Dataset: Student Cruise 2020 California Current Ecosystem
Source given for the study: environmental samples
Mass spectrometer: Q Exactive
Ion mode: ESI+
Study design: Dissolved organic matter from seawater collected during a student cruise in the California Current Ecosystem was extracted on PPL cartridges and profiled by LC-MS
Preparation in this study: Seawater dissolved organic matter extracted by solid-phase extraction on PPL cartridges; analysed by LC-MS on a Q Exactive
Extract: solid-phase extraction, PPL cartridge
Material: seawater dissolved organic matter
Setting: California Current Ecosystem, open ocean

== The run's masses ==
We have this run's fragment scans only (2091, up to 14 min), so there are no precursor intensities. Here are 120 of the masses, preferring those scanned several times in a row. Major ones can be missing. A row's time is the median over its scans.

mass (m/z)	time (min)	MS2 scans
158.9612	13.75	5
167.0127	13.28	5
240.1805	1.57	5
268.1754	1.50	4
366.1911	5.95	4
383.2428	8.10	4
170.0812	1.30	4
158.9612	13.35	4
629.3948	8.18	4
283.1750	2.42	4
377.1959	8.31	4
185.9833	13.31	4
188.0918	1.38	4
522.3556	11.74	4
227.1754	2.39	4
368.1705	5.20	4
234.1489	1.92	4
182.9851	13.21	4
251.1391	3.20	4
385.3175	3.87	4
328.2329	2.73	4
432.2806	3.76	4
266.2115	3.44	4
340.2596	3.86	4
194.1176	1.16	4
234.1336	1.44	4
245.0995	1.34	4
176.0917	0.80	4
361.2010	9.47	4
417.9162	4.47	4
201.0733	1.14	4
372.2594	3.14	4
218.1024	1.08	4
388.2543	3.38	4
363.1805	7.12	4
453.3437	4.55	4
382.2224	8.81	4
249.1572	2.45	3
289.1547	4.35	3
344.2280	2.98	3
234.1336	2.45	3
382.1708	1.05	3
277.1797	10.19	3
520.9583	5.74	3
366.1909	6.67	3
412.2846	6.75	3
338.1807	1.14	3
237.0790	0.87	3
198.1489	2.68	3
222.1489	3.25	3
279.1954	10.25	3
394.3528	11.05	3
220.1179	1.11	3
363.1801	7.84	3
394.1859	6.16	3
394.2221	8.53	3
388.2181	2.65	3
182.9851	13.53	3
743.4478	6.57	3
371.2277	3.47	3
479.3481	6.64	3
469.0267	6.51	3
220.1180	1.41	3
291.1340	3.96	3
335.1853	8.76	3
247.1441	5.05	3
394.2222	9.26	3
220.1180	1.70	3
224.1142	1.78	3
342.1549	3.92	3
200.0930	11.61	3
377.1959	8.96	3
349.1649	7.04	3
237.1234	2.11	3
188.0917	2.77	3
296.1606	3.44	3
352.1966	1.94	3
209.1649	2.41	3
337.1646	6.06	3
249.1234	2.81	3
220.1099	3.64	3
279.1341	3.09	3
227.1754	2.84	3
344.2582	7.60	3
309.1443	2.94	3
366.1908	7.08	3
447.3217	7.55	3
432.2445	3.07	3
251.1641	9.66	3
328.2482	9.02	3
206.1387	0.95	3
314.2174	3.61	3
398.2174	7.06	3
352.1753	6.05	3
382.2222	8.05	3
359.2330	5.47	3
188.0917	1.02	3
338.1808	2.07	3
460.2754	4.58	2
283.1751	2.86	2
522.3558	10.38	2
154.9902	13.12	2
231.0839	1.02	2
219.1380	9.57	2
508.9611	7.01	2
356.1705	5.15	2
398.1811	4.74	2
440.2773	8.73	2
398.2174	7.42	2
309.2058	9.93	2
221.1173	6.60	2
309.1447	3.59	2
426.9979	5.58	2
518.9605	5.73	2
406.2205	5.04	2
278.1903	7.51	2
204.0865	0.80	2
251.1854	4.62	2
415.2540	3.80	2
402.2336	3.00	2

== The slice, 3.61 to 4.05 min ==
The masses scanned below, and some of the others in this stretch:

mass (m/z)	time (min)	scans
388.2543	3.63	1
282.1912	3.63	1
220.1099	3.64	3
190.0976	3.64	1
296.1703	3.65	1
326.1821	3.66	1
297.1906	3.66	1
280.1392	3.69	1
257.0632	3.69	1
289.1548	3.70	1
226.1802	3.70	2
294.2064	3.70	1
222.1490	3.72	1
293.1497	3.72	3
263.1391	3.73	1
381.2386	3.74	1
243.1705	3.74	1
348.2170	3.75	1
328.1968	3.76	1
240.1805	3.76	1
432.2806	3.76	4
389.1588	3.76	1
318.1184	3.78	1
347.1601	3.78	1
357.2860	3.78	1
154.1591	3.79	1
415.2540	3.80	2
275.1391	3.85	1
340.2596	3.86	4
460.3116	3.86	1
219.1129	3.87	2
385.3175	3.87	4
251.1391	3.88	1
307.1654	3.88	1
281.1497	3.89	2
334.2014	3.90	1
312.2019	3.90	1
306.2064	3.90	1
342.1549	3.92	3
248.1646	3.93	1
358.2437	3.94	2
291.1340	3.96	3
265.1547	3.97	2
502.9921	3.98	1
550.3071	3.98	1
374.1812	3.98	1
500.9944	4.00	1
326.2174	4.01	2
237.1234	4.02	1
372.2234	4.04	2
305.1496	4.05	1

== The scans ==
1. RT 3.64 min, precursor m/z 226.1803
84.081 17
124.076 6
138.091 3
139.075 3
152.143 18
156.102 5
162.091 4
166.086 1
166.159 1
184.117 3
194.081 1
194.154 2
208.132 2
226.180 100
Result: Composition C13H24NO2+; not identified further.
Annotated peaks:
  226.180 precursor
  194.154 C12H20NO+ (CH4O lost)
  166.159 C11H20N+ (C2H4O2 lost)
  156.102 C8H14NO2+ (C5H10 lost)
  152.143 C10H18N+ (C3H6O2 lost)
  139.075 C8H11O2+ (C5H13N lost)
  138.091 C8H12NO+ (C5H12O lost)
  124.076 C7H10NO+ (C6H14O lost)
  84.081 C5H10N+ (C8H14O2 lost)

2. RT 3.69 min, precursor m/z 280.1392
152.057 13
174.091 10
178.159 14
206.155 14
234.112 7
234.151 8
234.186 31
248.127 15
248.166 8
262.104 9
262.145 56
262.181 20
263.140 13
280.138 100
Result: No formula scored well. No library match.

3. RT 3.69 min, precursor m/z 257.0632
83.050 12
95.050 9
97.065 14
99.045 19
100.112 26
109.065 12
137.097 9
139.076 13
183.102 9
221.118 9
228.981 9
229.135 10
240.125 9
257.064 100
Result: Small ions: 99.045 C5H7O2+, 97.065 C6H9O+, 95.050 C6H7O+, 83.050 C5H7O+. No formula scored well. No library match.

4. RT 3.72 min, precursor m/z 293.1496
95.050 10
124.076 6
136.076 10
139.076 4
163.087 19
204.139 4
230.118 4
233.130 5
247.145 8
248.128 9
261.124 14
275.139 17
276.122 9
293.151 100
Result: Composition C15H21N2O4+; not identified further.
Annotated peaks:
  293.151 precursor
  275.139 C15H19N2O3+ (H2O lost)
  261.124 C14H17N2O3+ (CH4O lost)
  248.128 C14H18NO3+ (CH3NO lost)
  247.145 C14H19N2O2+ (CH2O2 lost)
  233.130 C13H17N2O2+ (C2H4O2 lost)
  230.118 C14H16NO2+ (CH5NO2 lost)
  204.139 C13H18NO+ (C2H3NO3 lost)
  163.087 C9H11N2O+ (C6H10O3 lost)
  139.076 C8H11O2+ (C7H10N2O2 lost)
  136.076 C8H10NO+ (C7H11NO3 lost)
  124.076 C7H10NO+ (C8H11NO3 lost)
  95.050 C6H7O+ (C9H14N2O3 lost)

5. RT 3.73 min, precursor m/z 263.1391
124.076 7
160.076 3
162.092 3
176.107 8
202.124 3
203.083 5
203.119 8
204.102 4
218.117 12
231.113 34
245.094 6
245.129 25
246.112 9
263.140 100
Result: Composition C14H19N2O3+; not identified further.
Annotated peaks:
  263.140 precursor
  245.129 C14H17N2O2+ (H2O lost)
  231.113 C13H15N2O2+ (CH4O lost)
  218.117 C13H16NO2+ (CH3NO lost)
  204.102 C12H14NO2+ (C2H5NO lost)
  203.119 C12H15N2O+ (C2H4O2 lost)
  203.083 C11H11N2O2+ (C3H8O lost)
  202.124 C13H16NO+ (CH3NO2 lost)
  176.107 C11H14NO+ (C3H5NO2 lost)
  162.092 C10H12NO+ (C4H7NO2 lost)
  160.076 C10H10NO+ (C4H9NO2 lost)
  124.076 C7H10NO+ (C7H9NO2 lost)

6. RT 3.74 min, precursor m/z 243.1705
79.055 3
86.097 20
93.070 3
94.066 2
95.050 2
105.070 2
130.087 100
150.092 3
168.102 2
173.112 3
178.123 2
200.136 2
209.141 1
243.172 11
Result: Ion C12H23N2O3+, likely [M+H]+ of C12H22N2O3; structure open. Class: Carboxylic acids and derivatives.
Annotated peaks:
  243.172 precursor
  130.087 C6H12NO2+ (C6H11NO lost)
  86.097 C5H12N+ (C7H11NO3 lost)

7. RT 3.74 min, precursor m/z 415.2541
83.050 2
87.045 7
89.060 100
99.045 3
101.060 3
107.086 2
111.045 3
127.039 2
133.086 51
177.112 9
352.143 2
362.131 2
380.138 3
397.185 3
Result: Best structure, with high confidence: Nonaethylene glycol, OCCOCCOCCOCCOCCOCCOCCOCCOCCO (C18H38O10, [M+H]+). Class: Organooxygen compounds.
Chance of each structure for C18H38O10 [M+H]+:
  Nonaethylene glycol, OCCOCCOCCOCCOCCOCCOCCOCCOCCO: 90%
  not listed: 10%
Annotated peaks:
  177.112 C8H17O4+ (piece *CCOCCOCCOCCO)
  89.060 C4H9O2+ (piece *CCOCCO)
  87.045 C4H7O2+

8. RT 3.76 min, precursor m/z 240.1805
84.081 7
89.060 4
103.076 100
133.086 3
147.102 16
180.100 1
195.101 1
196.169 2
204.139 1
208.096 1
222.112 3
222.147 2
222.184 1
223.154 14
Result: Best structure, with high confidence: Tetraglyme, COCCOCCOCCOCCOC (C10H22O5, [M+NH4]+). Class: Organooxygen compounds.
Chance of each structure for C10H22O5 [M+NH4]+:
  Tetraglyme, COCCOCCOCCOCCOC: 96%
  not listed: 4%
Annotated peaks:
  223.154 C10H23O5+ (NH3 lost)
  147.102 C7H15O3+ (piece *CCOCCOCCOC)
  103.076 C5H11O2+ (piece *CCOCCOC)

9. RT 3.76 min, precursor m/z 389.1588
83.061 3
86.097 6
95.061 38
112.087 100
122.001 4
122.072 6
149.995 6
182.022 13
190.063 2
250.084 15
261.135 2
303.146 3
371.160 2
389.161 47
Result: Small ions: 122.072 C6H8N3+, 112.087 C5H10N3+, 95.061 C5H7N2+, 86.097 C5H12N+. No formula scored well. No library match.

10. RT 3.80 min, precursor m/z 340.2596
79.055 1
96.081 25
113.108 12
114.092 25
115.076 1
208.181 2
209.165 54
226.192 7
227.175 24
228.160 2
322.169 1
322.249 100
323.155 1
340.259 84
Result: Composition C18H34N3O3+; not identified further. Class: Lactams.
Annotated peaks:
  340.259 precursor
  322.249 C18H32N3O2+ (H2O lost)
  227.175 C12H23N2O2+ (C6H11NO lost)
  226.192 C12H24N3O+ (C6H10O2 lost)
  209.165 C12H21N2O+ (C6H13NO2 lost)
  114.092 C6H12NO+
  113.108 C6H13N2+
  96.081 C6H10N+

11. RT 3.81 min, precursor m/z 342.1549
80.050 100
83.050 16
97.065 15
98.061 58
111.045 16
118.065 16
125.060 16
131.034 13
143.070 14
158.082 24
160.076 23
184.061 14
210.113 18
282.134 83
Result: Composition C16H24NO7+; not identified further.
Annotated peaks:
  282.134 C14H20NO5+ (C2H4O2 lost)
  210.113 C11H16NO3+ (C5H8O4 lost)
  184.061 C8H10NO4+ (C8H14O3 lost)
  160.076 C10H10NO+ (C6H14O6 lost)
  158.082 C7H12NO3+ (C9H12O4 lost)
  143.070 C7H11O3+ (C9H13NO4 lost)
  131.034 C5H7O4+
  125.060 C7H9O2+
  118.065 C8H8N+
  111.045 C6H7O2+
  98.061 C5H8NO+
  97.065 C6H9O+
  83.050 C5H7O+
  80.050 C5H6N+

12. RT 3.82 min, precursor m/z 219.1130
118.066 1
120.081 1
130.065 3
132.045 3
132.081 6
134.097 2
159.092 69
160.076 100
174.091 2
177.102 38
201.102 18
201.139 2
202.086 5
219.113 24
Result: Level 3: related to the [M+H]+ ion of C5:0 Serotonin, CCCCC(=O)NCCc1c[nH]c2ccc(O)cc12, with -C3H6 (-42.0470 Da). (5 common, 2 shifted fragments) Likely C12H14N2O2, observed as [M+H]+. Treat the relationship as a lead only.
Annotated peaks:
  219.113 precursor
  202.086 C12H12NO2+ (NH3 lost)
  201.102 C12H13N2O+ (H2O lost)
  177.102 C10H13N2O+ (C2H2O lost)
  160.076 C10H10NO+ (C2H5NO lost)
  159.092 C10H11N2+ (C2H4O2 lost)
  132.081 C9H10N+ (C3H5NO2 lost)
  132.045 C8H6NO+ (C4H9NO lost)

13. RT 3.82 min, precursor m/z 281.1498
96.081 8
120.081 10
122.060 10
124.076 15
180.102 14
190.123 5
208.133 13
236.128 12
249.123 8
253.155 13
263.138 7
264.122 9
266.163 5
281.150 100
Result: Composition C14H21N2O4+; not identified further.
Annotated peaks:
  281.150 precursor
  253.155 C13H21N2O3+ (CO lost)
  249.123 C13H17N2O3+ (CH4O lost)
  236.128 C13H18NO3+ (CH3NO lost)
  208.133 C12H18NO2+ (C2H3NO2 lost)
  190.123 C12H16NO+ (C2H5NO3 lost)
  180.102 C10H14NO2+ (C4H7NO2 lost)
  124.076 C7H10NO+ (C7H11NO3 lost)
  122.060 C7H8NO+ (C7H13NO3 lost)
  120.081 C8H10N+ (C6H11NO4 lost)
  96.081 C6H10N+ (C8H11NO4 lost)

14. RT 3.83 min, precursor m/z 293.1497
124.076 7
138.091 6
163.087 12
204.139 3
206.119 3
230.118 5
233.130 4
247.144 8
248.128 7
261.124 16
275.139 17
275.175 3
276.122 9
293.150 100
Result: Composition C15H21N2O4+; not identified further.
Annotated peaks:
  293.150 precursor
  275.139 C15H19N2O3+ (H2O lost)
  261.124 C14H17N2O3+ (CH4O lost)
  247.144 C14H19N2O2+ (CH2O2 lost)
  233.130 C13H17N2O2+ (C2H4O2 lost)
  230.118 C14H16NO2+ (CH5NO2 lost)
  206.119 C12H16NO2+ (C3H5NO2 lost)
  204.139 C13H18NO+ (C2H3NO3 lost)
  163.087 C9H11N2O+ (C6H10O3 lost)
  138.091 C8H12NO+ (C7H9NO3 lost)
  124.076 C7H10NO+ (C8H11NO3 lost)

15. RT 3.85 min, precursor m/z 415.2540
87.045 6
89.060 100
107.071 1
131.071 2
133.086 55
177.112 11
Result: Composition C18H39O10+; not identified further. Class: Organooxygen compounds.
Annotated peaks:
  177.112 C8H17O4+
  89.060 C4H9O2+
  87.045 C4H7O2+

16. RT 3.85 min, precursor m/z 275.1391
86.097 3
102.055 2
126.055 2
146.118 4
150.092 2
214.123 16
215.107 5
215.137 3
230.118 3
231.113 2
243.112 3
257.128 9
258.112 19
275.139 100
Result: Composition C15H19N2O3+; not identified further.
Annotated peaks:
  275.139 precursor
  258.112 C15H16NO3+ (NH3 lost)
  257.128 C15H17N2O2+ (H2O lost)
  231.113 C13H15N2O2+ (C2H4O lost)
  230.118 C14H16NO2+ (CH3NO lost)
  215.107 C14H15O2+ (CH4N2O lost)
  214.123 C14H16NO+ (CH3NO2 lost)
  150.092 C9H12NO+ (C6H7NO2 lost)
  126.055 C6H8NO2+ (C9H11NO lost)
  102.055 C4H8NO2+ (C11H11NO lost)
  86.097 C5H12N+ (C10H7NO3 lost)

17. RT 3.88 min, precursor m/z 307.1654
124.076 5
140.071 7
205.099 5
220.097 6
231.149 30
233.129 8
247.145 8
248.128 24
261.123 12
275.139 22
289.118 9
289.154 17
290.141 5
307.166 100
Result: Composition C16H23N2O4+; not identified further.
Annotated peaks:
  307.166 precursor
  290.141 C16H20NO4+ (NH3 lost)
  275.139 C15H19N2O3+ (CH4O lost)
  261.123 C14H17N2O3+ (C2H6O lost)
  248.128 C14H18NO3+ (C2H5NO lost)
  247.145 C14H19N2O2+ (C2H4O2 lost)
  233.129 C13H17N2O2+ (C3H6O2 lost)
  231.149 C14H19N2O+ (C2H4O3 lost)
  220.097 C12H14NO3+ (C4H9NO lost)
  205.099 C11H13N2O2+ (C5H10O2 lost)
  140.071 C7H10NO2+ (C9H13NO2 lost)
  124.076 C7H10NO+ (C9H13NO3 lost)

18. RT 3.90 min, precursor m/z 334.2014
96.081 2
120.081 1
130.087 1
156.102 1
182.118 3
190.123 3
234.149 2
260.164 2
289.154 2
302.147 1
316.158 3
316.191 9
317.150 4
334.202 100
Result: Ion C19H28NO4+, likely [M+H]+ of C19H27NO4; structure open.
Chance of each structure for C19H27NO4 [M+H]+:
  Drotebanol, COc1ccc2c(c1OC)C13CCN(C)C(C2)C1(O)CCC(O)C3: 16%
  not listed: 84%
Annotated peaks:
  334.202 precursor
  316.191 C19H26NO3+ (H2O lost)
  234.149 C14H20NO2+ (C5H8O2 lost)
  190.123 C12H16NO+ (C7H12O3 lost)
  182.118 C10H16NO2+ (C9H12O2 lost)
  156.102 C8H14NO2+ (C11H14O2 lost)
  130.087 C6H12NO2+
  120.081 C8H10N+
  96.081 C6H10N+

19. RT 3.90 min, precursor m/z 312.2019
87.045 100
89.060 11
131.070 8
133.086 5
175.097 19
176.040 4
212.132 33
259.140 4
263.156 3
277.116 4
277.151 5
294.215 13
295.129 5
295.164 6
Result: Ion C13H30NO7+, likely [M+NH4]+ of C13H26O7; structure open. Class: Organooxygen compounds. This scan alone may not settle the call.
Chance of each structure for C13H26O7 [M+NH4]+:
  COCCOCCOCCOCCOCCOC(C)=O: 16%
  2-methoxy-1,4,7,10,13,16-hexaoxacyclooctadecane, COC1COCCOCCOCCOCCOCCO1: 6%
  COCCOCCOCCOCCOCCOCC=O: 3%
  not listed: 75%
Annotated peaks:
  131.070 C6H11O3+
  89.060 C4H9O2+
  87.045 C4H7O2+

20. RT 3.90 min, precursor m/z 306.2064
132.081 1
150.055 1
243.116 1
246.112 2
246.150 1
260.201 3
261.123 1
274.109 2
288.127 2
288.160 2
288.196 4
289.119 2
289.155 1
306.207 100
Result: Ion C18H28NO3+, likely [M+H]+ of C18H27NO3; structure open.
Annotated peaks:
  306.207 precursor
  288.196 C18H26NO2+ (H2O lost)
  260.201 C17H26NO+ (CH2O2 lost)
  246.150 C15H20NO2+ (C3H8O lost)
  150.055 C8H8NO2+ (C10H20O lost)
  132.081 C9H10N+ (C9H18O3 lost)

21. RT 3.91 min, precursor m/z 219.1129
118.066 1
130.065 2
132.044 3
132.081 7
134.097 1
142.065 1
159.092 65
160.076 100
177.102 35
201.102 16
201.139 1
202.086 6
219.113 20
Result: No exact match. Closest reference: C5:0 Serotonin, CCCCC(=O)NCCc1c[nH]c2ccc(O)cc12 ([M+H]+ 261.1598), shifted by -42.0470 (-C3H6). 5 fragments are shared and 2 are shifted. Likely C12H14N2O2, observed as [M+H]+.
Annotated peaks:
  219.113 precursor
  202.086 C12H12NO2+ (NH3 lost)
  201.102 C12H13N2O+ (H2O lost)
  177.102 C10H13N2O+ (C2H2O lost)
  160.076 C10H10NO+ (C2H5NO lost)
  159.092 C10H11N2+ (C2H4O2 lost)
  132.081 C9H10N+ (C3H5NO2 lost)
  132.044 C8H6NO+ (C4H9NO lost)

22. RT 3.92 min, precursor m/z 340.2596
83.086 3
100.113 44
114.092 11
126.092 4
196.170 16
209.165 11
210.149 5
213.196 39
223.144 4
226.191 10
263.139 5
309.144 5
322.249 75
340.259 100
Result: Composition C18H34N3O3+; not identified further. Class: Lactams.
Annotated peaks:
  340.259 precursor
  322.249 C18H32N3O2+ (H2O lost)
  226.191 C12H24N3O+ (C6H10O2 lost)
  223.144 C12H19N2O2+ (C6H15NO lost)
  213.196 C12H25N2O+ (C6H9NO2 lost)
  210.149 C12H20NO2+ (C6H14N2O lost)
  209.165 C12H21N2O+ (C6H13NO2 lost)
  196.170 C12H22NO+ (C6H12N2O2 lost)
  126.092 C7H12NO+
  114.092 C6H12NO+
  100.113 C6H14N+
  83.086 C6H11+

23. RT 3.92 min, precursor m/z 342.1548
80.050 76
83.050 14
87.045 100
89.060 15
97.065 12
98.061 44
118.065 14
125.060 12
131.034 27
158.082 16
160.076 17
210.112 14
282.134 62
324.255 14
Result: Composition C16H24NO7+; not identified further.
Annotated peaks:
  282.134 C14H20NO5+ (C2H4O2 lost)
  210.112 C11H16NO3+ (C5H8O4 lost)
  160.076 C10H10NO+ (C6H14O6 lost)
  158.082 C7H12NO3+ (C9H12O4 lost)
  131.034 C5H7O4+
  125.060 C7H9O2+
  118.065 C8H8N+
  98.061 C5H8NO+
  97.065 C6H9O+
  89.060 C4H9O2+
  87.045 C4H7O2+
  83.050 C5H7O+
  80.050 C5H6N+

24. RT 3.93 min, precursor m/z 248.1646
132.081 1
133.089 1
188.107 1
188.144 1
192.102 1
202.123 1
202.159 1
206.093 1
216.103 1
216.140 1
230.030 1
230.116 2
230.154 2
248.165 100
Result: Composition C15H22NO2+; not identified further.
Annotated peaks:
  248.165 precursor
  202.159 C14H20N+ (CH2O2 lost)
  202.123 C13H16NO+ (C2H6O lost)
  192.102 C11H14NO2+ (C4H8 lost)
  188.144 C13H18N+ (C2H4O2 lost)
  188.107 C12H14NO+ (C3H8O lost)
  132.081 C9H10N+ (C6H12O2 lost)

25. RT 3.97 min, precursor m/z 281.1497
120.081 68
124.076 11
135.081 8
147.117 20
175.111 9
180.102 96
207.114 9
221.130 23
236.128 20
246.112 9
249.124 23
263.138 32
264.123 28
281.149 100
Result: Mass differences fit NH3 to 264.123, CH4O to 249.124, CH3NO to 236.128, C2H4O2 to 221.130. Small ions: 147.117 C11H15+, 135.081 C9H11O+, 124.076 C7H10NO+, 120.081 C8H10N+. Commonly read as 120.081 (phenylalanine immonium), though other structures fit. No formula scored well. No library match.

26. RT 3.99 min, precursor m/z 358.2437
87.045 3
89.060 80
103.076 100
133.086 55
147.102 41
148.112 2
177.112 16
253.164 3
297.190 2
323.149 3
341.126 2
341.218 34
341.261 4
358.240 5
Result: Likely COCCOCCOCCOCCOCCOCCOCCO (C15H32O8, [M+NH4]+). Class: Organooxygen compounds.
Chance of each structure for C15H32O8 [M+NH4]+:
  COCCOCCOCCOCCOCCOCCOCCO: 76%
  not listed: 24%
Annotated peaks:
  341.218 C15H33O8+ (NH3 lost)
  177.112 C8H17O4+
  147.102 C7H15O3+ (piece *CCOCCOCCOC)
  103.076 C5H11O2+ (piece *CCOCCOC)
  89.060 C4H9O2+

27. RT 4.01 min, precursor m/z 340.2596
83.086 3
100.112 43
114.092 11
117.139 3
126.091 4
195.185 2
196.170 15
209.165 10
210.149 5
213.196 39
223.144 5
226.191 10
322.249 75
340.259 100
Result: Composition C18H34N3O3+; not identified further. Class: Lactams.
Annotated peaks:
  340.259 precursor
  322.249 C18H32N3O2+ (H2O lost)
  226.191 C12H24N3O+ (C6H10O2 lost)
  223.144 C12H19N2O2+ (C6H15NO lost)
  213.196 C12H25N2O+ (C6H9NO2 lost)
  210.149 C12H20NO2+ (C6H14N2O lost)
  209.165 C12H21N2O+ (C6H13NO2 lost)
  196.170 C12H22NO+ (C6H12N2O2 lost)
  126.091 C7H12NO+
  114.092 C6H12NO+
  100.112 C6H14N+
  83.086 C6H11+

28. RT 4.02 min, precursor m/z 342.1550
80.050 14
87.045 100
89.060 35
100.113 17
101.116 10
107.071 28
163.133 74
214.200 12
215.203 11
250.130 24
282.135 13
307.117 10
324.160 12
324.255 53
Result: Composition C16H24NO7+; not identified further.
Annotated peaks:
  307.117 C16H19O6+ (H2O + NH3 lost)
  282.135 C14H20NO5+ (C2H4O2 lost)
  250.130 C10H20NO6+ (C6H4O lost)
  163.133 C8H19O3+ (C8H5NO4 lost)
  107.071 C4H11O3+
  89.060 C4H9O2+
  87.045 C4H7O2+

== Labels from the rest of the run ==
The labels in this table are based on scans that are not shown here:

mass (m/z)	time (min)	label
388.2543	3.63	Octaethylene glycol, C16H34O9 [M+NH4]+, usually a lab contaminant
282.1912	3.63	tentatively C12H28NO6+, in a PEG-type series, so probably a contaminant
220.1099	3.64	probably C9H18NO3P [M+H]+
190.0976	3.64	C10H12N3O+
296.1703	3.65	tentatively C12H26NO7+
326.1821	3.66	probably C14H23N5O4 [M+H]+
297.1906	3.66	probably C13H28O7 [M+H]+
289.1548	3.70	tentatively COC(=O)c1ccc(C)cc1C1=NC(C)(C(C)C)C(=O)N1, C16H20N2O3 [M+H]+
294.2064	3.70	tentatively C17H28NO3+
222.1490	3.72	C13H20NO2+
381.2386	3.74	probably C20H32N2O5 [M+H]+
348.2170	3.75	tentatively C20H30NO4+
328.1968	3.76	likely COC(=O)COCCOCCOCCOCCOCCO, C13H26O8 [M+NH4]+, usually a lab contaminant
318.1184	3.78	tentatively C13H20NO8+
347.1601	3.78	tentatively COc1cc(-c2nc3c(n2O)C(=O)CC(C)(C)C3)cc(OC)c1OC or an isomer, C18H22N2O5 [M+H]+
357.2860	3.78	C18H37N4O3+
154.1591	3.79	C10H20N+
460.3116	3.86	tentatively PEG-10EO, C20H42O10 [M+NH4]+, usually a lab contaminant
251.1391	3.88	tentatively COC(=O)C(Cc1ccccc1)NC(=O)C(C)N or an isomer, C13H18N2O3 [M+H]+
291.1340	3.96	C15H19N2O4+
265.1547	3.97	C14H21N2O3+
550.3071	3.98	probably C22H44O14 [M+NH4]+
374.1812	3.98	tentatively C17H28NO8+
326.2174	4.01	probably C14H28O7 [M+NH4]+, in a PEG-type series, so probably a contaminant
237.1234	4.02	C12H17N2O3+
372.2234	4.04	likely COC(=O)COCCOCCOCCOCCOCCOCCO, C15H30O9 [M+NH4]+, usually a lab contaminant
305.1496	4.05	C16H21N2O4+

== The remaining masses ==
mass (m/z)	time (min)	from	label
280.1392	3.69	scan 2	not assigned
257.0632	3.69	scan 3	not assigned
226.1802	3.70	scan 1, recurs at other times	C13H24NO2+ (perhaps background, or a peak's tail)
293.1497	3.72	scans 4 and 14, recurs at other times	C15H21N2O4+ (perhaps background, or a peak's tail)
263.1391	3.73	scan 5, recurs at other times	C14H19N2O3+ (perhaps background, or a peak's tail)
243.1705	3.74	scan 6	probably C12H22N2O3 [M+H]+
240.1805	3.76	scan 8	Tetraglyme, C10H22O5 [M+NH4]+, usually a lab contaminant
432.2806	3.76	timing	probably [M+NH4]+ of the molecule that gives 415.2540 (Nonaethylene glycol), usually a lab contaminant
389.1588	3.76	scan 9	not assigned
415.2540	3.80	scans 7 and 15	Nonaethylene glycol, C18H38O10 [M+H]+, usually a lab contaminant
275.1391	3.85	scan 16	C15H19N2O3+
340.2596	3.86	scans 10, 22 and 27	C18H34N3O3+
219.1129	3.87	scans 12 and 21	probably C12H14N2O2 [M+H]+
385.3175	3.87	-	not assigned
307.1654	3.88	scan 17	C16H23N2O4+
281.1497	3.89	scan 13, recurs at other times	C14H21N2O4+ (perhaps background, or a peak's tail)
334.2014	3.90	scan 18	probably C19H27NO4 [M+H]+
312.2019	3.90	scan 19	probably C13H26O7 [M+NH4]+
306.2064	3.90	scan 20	probably C18H27NO3 [M+H]+
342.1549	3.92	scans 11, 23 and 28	C16H24NO7+
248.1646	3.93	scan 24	C15H22NO2+
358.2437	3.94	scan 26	likely COCCOCCOCCOCCOCCOCCOCCO, C15H32O8 [M+NH4]+, usually a lab contaminant
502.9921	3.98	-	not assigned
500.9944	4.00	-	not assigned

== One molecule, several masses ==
- At 3.80 min, 2 masses probably come from one molecule, Nonaethylene glycol (C18H38O10), usually a lab contaminant: 415.2540 [M+H]+ and 432.2806 [M+NH4]+.